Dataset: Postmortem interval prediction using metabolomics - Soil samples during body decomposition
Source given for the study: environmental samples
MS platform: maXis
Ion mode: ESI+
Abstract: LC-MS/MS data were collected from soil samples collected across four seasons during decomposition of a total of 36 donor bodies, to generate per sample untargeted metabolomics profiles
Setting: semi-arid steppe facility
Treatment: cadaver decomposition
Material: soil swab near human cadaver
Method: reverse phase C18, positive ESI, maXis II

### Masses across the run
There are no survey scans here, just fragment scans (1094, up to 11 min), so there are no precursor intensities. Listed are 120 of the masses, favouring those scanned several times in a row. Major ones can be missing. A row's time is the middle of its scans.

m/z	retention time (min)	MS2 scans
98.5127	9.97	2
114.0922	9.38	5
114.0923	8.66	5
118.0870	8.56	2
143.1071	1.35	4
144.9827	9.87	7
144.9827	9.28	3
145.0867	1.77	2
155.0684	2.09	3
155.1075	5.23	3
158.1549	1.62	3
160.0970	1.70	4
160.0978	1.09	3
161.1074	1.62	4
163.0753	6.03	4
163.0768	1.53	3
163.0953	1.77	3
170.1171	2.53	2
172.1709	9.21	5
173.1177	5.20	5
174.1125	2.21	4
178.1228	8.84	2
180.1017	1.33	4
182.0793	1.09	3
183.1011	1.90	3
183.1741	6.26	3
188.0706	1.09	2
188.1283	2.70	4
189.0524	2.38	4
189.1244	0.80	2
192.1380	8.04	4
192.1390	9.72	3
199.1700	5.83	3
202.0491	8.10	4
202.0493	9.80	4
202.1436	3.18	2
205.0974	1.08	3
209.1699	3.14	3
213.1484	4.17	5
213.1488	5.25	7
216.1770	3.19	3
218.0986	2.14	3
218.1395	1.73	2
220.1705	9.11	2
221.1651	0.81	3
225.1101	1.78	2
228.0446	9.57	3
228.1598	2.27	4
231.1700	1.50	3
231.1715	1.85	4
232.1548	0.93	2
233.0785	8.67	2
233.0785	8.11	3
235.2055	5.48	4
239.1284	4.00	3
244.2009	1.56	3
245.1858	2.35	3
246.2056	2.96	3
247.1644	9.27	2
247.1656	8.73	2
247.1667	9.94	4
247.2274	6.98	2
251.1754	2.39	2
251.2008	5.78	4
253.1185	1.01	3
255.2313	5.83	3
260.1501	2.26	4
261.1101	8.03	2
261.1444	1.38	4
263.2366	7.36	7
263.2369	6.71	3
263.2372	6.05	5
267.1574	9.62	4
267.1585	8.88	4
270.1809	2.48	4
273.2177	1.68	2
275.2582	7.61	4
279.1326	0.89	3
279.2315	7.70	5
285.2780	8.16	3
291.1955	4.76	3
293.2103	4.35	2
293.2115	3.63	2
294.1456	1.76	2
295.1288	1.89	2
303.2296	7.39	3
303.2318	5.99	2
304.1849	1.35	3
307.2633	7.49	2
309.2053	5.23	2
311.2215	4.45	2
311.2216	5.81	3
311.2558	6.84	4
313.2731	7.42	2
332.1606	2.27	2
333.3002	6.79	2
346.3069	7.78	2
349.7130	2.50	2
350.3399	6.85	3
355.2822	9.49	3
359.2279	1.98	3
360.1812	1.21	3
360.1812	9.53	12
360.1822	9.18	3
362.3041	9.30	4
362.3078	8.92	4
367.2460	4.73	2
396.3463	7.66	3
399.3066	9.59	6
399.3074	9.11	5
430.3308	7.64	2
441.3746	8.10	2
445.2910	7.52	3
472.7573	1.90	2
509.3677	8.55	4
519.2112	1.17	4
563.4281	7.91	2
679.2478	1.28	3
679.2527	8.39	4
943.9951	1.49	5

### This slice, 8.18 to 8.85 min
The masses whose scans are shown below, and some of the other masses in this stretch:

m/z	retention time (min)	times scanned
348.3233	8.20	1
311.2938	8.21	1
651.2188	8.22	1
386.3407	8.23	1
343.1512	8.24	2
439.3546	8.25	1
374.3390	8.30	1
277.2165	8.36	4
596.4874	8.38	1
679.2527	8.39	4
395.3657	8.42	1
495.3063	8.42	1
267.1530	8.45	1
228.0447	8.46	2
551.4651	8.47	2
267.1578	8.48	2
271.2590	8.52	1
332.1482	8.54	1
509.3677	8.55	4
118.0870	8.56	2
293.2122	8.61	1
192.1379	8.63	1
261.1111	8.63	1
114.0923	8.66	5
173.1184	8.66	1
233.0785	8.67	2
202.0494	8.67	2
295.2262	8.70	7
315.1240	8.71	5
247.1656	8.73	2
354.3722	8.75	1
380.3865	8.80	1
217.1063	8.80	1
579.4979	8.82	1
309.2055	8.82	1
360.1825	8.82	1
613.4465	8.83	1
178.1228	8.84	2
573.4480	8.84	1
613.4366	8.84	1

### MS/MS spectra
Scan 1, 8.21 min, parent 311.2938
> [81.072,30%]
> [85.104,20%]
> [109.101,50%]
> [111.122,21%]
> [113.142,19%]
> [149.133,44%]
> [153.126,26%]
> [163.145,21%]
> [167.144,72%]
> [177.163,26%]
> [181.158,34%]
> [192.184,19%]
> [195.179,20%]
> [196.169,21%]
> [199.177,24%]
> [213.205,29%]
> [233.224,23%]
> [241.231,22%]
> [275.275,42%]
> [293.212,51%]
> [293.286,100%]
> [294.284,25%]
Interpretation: Composition C20H39O2+; not identified further.

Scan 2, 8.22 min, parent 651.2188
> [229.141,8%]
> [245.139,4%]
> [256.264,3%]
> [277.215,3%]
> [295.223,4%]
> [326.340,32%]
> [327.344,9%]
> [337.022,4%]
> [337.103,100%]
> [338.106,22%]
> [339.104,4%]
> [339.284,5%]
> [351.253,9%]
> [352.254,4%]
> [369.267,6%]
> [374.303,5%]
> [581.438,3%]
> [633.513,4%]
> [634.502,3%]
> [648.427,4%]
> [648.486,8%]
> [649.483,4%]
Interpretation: Composition C36H36NaO10+; not identified further. This scan alone may not settle the call. (p = 0.93)

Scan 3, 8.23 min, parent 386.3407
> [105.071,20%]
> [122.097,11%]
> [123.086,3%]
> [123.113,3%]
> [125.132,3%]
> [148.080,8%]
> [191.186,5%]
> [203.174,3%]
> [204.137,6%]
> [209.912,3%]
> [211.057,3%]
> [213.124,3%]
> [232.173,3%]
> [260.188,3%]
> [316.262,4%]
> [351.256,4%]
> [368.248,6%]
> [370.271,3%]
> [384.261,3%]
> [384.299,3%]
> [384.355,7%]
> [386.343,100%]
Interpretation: Tentative composition C26H44NO+.

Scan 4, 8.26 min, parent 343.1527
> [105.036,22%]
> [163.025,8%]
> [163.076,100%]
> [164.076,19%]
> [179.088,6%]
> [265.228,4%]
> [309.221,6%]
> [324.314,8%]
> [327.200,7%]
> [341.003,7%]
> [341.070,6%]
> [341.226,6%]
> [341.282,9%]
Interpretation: Likely Di(propylene glycol) dibenzoate, CC(COCC(C)OC(=O)c1ccccc1)OC(=O)c1ccccc1 (C20H22O5, [M+H]+). This scan alone may not settle the call. (p = 0.76).
Peak formulas, by exact mass:
m/z 163.076 C10H11O2+ (piece *CC(C)OC(=O)c1ccccc1)
Ranked candidates for C20H22O5 [M+H]+:
Di(propylene glycol) dibenzoate, CC(COCC(C)OC(=O)c1ccccc1)OC(=O)c1ccccc1 (76%)
not listed (24%)

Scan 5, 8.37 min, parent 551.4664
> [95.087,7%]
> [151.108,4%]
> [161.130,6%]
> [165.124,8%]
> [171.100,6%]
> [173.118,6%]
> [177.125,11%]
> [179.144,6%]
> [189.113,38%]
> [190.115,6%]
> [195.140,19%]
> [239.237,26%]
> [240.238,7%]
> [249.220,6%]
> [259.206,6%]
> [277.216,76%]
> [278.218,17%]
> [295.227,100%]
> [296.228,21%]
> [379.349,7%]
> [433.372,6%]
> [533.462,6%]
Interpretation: Likely formula C34H62O5 ([M+H]+, ion C34H63O5+). (p = 0.84).
Peak formulas, by exact mass:
m/z 95.087 C7H11+
m/z 171.100 C9H15O3+
m/z 173.118 C9H17O3+
m/z 177.125 C12H17O+
m/z 179.144 C12H19O+
m/z 189.113 C9H17O4+
m/z 195.140 C12H19O2+
m/z 239.237 C16H31O+
m/z 249.220 C17H29O+
m/z 259.206 C18H27O+
m/z 277.216 C18H29O2+
m/z 295.227 C18H31O3+
m/z 433.372 C28H49O3+
m/z 533.462 C34H61O4+

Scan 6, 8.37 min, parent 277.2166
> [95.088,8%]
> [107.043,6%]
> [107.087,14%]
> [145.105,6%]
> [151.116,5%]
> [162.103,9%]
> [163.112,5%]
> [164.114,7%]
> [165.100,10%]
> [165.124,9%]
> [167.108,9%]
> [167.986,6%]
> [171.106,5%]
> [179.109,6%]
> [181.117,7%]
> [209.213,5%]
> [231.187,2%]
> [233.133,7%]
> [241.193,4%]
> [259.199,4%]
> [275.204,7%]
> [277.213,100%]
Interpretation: Tentative composition C18H29O2+. May be an in-source fragment.

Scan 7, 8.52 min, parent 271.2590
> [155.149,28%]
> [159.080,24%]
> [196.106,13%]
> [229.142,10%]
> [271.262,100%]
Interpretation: Tentative composition C17H35O2+. This scan alone may not settle the call.

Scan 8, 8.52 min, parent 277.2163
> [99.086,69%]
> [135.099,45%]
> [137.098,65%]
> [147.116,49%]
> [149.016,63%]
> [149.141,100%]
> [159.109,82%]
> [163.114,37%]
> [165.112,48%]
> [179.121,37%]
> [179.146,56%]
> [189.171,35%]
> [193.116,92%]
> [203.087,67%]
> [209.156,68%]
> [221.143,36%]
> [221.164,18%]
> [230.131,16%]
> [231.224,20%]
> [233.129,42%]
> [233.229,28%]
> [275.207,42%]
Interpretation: Losses from the precursor: CO2 to 233.229, C5H8 to 209.156.

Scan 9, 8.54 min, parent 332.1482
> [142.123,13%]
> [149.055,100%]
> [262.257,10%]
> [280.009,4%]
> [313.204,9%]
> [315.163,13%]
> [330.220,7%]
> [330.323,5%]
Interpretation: Tentative composition C18H22NO5+. This scan alone may not settle the call. Much of the strong signal is not assigned to this ion.

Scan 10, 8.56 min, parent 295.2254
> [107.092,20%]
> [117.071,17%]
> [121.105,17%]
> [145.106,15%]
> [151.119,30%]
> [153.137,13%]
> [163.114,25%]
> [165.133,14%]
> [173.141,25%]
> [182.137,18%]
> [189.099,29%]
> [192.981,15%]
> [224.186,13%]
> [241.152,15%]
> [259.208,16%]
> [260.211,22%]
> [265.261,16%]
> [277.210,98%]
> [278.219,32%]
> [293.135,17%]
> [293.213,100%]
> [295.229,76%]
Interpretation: Tentative composition C18H31O3+. Much of the strong signal is not assigned to this ion.

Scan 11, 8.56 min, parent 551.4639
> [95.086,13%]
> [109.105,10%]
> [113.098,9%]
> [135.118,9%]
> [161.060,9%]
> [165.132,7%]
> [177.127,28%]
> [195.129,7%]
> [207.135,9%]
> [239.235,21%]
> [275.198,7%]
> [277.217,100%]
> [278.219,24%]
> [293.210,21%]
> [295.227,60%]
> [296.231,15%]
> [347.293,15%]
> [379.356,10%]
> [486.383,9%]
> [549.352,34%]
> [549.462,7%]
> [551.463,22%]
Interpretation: Tentative composition C34H63O5+. (p = 0.59).
Peak formulas, by exact mass:
m/z 95.086 C7H11+
m/z 135.118 C10H15+
m/z 161.060 C10H9O2+
m/z 177.127 C12H17O+
m/z 239.235 C16H31O+
m/z 275.198 C18H27O2+
m/z 277.217 C18H29O2+
m/z 293.210 C18H29O3+
m/z 295.227 C18H31O3+
m/z 347.293 C23H39O2+
m/z 379.356 C25H47O2+
m/z 551.463 precursor

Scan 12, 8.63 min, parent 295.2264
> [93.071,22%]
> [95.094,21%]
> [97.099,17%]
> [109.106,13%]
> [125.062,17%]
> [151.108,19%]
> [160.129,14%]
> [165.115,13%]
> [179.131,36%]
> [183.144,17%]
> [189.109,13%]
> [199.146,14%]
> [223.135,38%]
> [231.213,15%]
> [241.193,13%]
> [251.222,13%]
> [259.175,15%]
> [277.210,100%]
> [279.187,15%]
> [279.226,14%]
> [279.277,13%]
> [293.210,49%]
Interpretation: Tentative composition C18H31O3+. Much of the strong signal is not assigned to this ion.

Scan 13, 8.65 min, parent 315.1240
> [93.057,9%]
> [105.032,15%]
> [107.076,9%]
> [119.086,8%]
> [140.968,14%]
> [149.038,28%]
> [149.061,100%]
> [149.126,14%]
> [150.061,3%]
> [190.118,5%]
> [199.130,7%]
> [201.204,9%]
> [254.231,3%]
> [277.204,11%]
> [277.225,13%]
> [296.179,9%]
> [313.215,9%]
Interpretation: Likely Diethylene glycol dibenzoate, O=C(OCCOCCOC(=O)c1ccccc1)c1ccccc1 (C18H18O5, [M+H]+). This scan alone may not settle the call. (p = 0.71).
Peak formulas, by exact mass:
m/z 105.032 C7H5O+ benzoyl
m/z 119.086 C9H11+
m/z 149.061 C9H9O2+ (piece *CCOC(=O)c1ccccc1)
Ranked candidates for C18H18O5 [M+H]+:
Diethylene glycol dibenzoate, O=C(OCCOCCOC(=O)c1ccccc1)c1ccccc1 (71%)
not listed (29%)

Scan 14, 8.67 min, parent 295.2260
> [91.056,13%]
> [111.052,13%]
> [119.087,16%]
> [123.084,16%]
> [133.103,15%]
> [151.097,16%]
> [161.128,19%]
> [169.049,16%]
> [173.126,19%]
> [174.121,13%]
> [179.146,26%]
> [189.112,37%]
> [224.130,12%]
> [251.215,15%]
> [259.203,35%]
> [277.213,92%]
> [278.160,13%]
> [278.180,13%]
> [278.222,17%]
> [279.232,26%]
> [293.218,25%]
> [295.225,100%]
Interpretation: Tentative composition C18H31O3+.

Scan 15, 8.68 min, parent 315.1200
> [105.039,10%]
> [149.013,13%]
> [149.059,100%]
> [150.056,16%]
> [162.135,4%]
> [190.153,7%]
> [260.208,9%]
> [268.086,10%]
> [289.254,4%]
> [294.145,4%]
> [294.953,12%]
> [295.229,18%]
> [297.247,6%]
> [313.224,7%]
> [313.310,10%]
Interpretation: Likely Diethylene glycol dibenzoate, O=C(OCCOCCOC(=O)c1ccccc1)c1ccccc1 (C18H18O5, [M+H]+). This scan alone may not settle the call. (p = 0.78).
Peak formulas, by exact mass:
m/z 149.059 C9H9O2+ (piece *CCOC(=O)c1ccccc1)
Ranked candidates for C18H18O5 [M+H]+:
Diethylene glycol dibenzoate, O=C(OCCOCCOC(=O)c1ccccc1)c1ccccc1 (78%)
not listed (22%)

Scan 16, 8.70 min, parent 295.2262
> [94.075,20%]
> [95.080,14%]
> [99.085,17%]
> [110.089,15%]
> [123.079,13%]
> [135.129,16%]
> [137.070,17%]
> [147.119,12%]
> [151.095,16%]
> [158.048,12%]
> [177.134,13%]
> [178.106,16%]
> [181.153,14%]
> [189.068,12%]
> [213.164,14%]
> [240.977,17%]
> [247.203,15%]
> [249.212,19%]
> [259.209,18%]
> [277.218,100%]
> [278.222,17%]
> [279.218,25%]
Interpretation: Tentative composition C18H31O3+. Much of the strong signal is not assigned to this ion.

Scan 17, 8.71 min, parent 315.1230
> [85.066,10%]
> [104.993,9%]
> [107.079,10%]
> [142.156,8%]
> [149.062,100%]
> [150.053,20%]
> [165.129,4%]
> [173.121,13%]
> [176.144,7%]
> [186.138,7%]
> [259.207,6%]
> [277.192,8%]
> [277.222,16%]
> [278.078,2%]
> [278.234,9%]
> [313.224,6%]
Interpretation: Tentative composition C18H19O5+. This scan alone may not settle the call. Much of the strong signal is not assigned to this ion.

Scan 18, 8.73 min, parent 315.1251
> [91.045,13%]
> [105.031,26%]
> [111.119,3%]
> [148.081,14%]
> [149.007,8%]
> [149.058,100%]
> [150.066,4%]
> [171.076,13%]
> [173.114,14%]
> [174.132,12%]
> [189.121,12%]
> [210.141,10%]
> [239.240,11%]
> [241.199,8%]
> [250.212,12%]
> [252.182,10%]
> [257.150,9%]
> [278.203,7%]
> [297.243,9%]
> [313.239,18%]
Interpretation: Tentative composition C18H19O5+. This scan alone may not settle the call. Much of the strong signal is not assigned to this ion.

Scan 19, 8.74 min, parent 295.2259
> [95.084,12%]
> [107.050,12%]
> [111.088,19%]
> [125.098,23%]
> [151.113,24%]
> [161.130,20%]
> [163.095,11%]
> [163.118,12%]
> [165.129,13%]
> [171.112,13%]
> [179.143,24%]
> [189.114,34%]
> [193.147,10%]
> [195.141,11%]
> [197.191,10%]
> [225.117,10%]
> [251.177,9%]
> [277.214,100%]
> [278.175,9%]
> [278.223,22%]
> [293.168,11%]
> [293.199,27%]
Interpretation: Losses from the precursor: H2O to 277.214. By mass alone: 165.129 C11H17O+.

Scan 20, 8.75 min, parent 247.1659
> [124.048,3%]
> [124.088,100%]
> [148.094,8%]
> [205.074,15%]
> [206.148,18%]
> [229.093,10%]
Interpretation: Tentative composition C12H19N6+. This scan alone may not settle the call. (p = 0.87).
Peak formulas, by exact mass:
m/z 124.088 C6H10N3+

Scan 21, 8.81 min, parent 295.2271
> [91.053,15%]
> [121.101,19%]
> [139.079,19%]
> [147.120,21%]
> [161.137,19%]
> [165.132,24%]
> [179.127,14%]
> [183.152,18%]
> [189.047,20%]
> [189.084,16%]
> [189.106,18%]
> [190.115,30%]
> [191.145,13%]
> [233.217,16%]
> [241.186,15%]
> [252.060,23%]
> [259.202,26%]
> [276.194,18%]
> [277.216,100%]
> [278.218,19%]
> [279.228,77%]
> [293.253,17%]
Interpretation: Tentative composition C18H31O3+. Much of the strong signal is not assigned to this ion.

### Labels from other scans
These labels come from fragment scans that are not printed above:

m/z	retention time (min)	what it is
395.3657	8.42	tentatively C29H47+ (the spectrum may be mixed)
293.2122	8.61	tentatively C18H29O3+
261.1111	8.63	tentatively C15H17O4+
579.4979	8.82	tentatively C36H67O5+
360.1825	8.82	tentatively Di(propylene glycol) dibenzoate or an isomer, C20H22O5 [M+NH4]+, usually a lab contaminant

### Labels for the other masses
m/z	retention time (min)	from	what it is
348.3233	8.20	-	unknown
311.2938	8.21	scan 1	probably C20H39O2+
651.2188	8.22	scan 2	probably C36H36NaO10+
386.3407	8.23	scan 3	tentatively C26H44NO+
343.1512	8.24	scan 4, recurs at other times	likely Di(propylene glycol) dibenzoate, C20H22O5 [M+H]+, usually a lab contaminant (perhaps background, or a peak's tail)
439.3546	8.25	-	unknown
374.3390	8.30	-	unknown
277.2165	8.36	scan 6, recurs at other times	tentatively C18H29O2+ (perhaps background, or a peak's tail)
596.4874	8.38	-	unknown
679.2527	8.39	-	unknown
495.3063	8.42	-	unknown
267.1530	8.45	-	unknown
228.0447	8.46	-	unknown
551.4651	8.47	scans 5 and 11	probably C34H62O5 [M+H]+
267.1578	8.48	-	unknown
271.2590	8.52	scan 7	tentatively C17H35O2+
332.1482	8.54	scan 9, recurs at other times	tentatively C18H22NO5+ (the spectrum may be mixed) (perhaps background, or a peak's tail)
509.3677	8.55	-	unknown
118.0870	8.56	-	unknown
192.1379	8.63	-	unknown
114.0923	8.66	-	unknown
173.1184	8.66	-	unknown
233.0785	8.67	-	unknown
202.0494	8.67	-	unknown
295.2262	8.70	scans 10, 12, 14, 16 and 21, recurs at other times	tentatively C18H31O3+ (the spectrum may be mixed) (perhaps background, or a peak's tail)
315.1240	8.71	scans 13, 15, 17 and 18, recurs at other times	likely Diethylene glycol dibenzoate, C18H18O5 [M+H]+, usually a lab contaminant (perhaps background, or a peak's tail)
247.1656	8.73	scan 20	tentatively C12H19N6+
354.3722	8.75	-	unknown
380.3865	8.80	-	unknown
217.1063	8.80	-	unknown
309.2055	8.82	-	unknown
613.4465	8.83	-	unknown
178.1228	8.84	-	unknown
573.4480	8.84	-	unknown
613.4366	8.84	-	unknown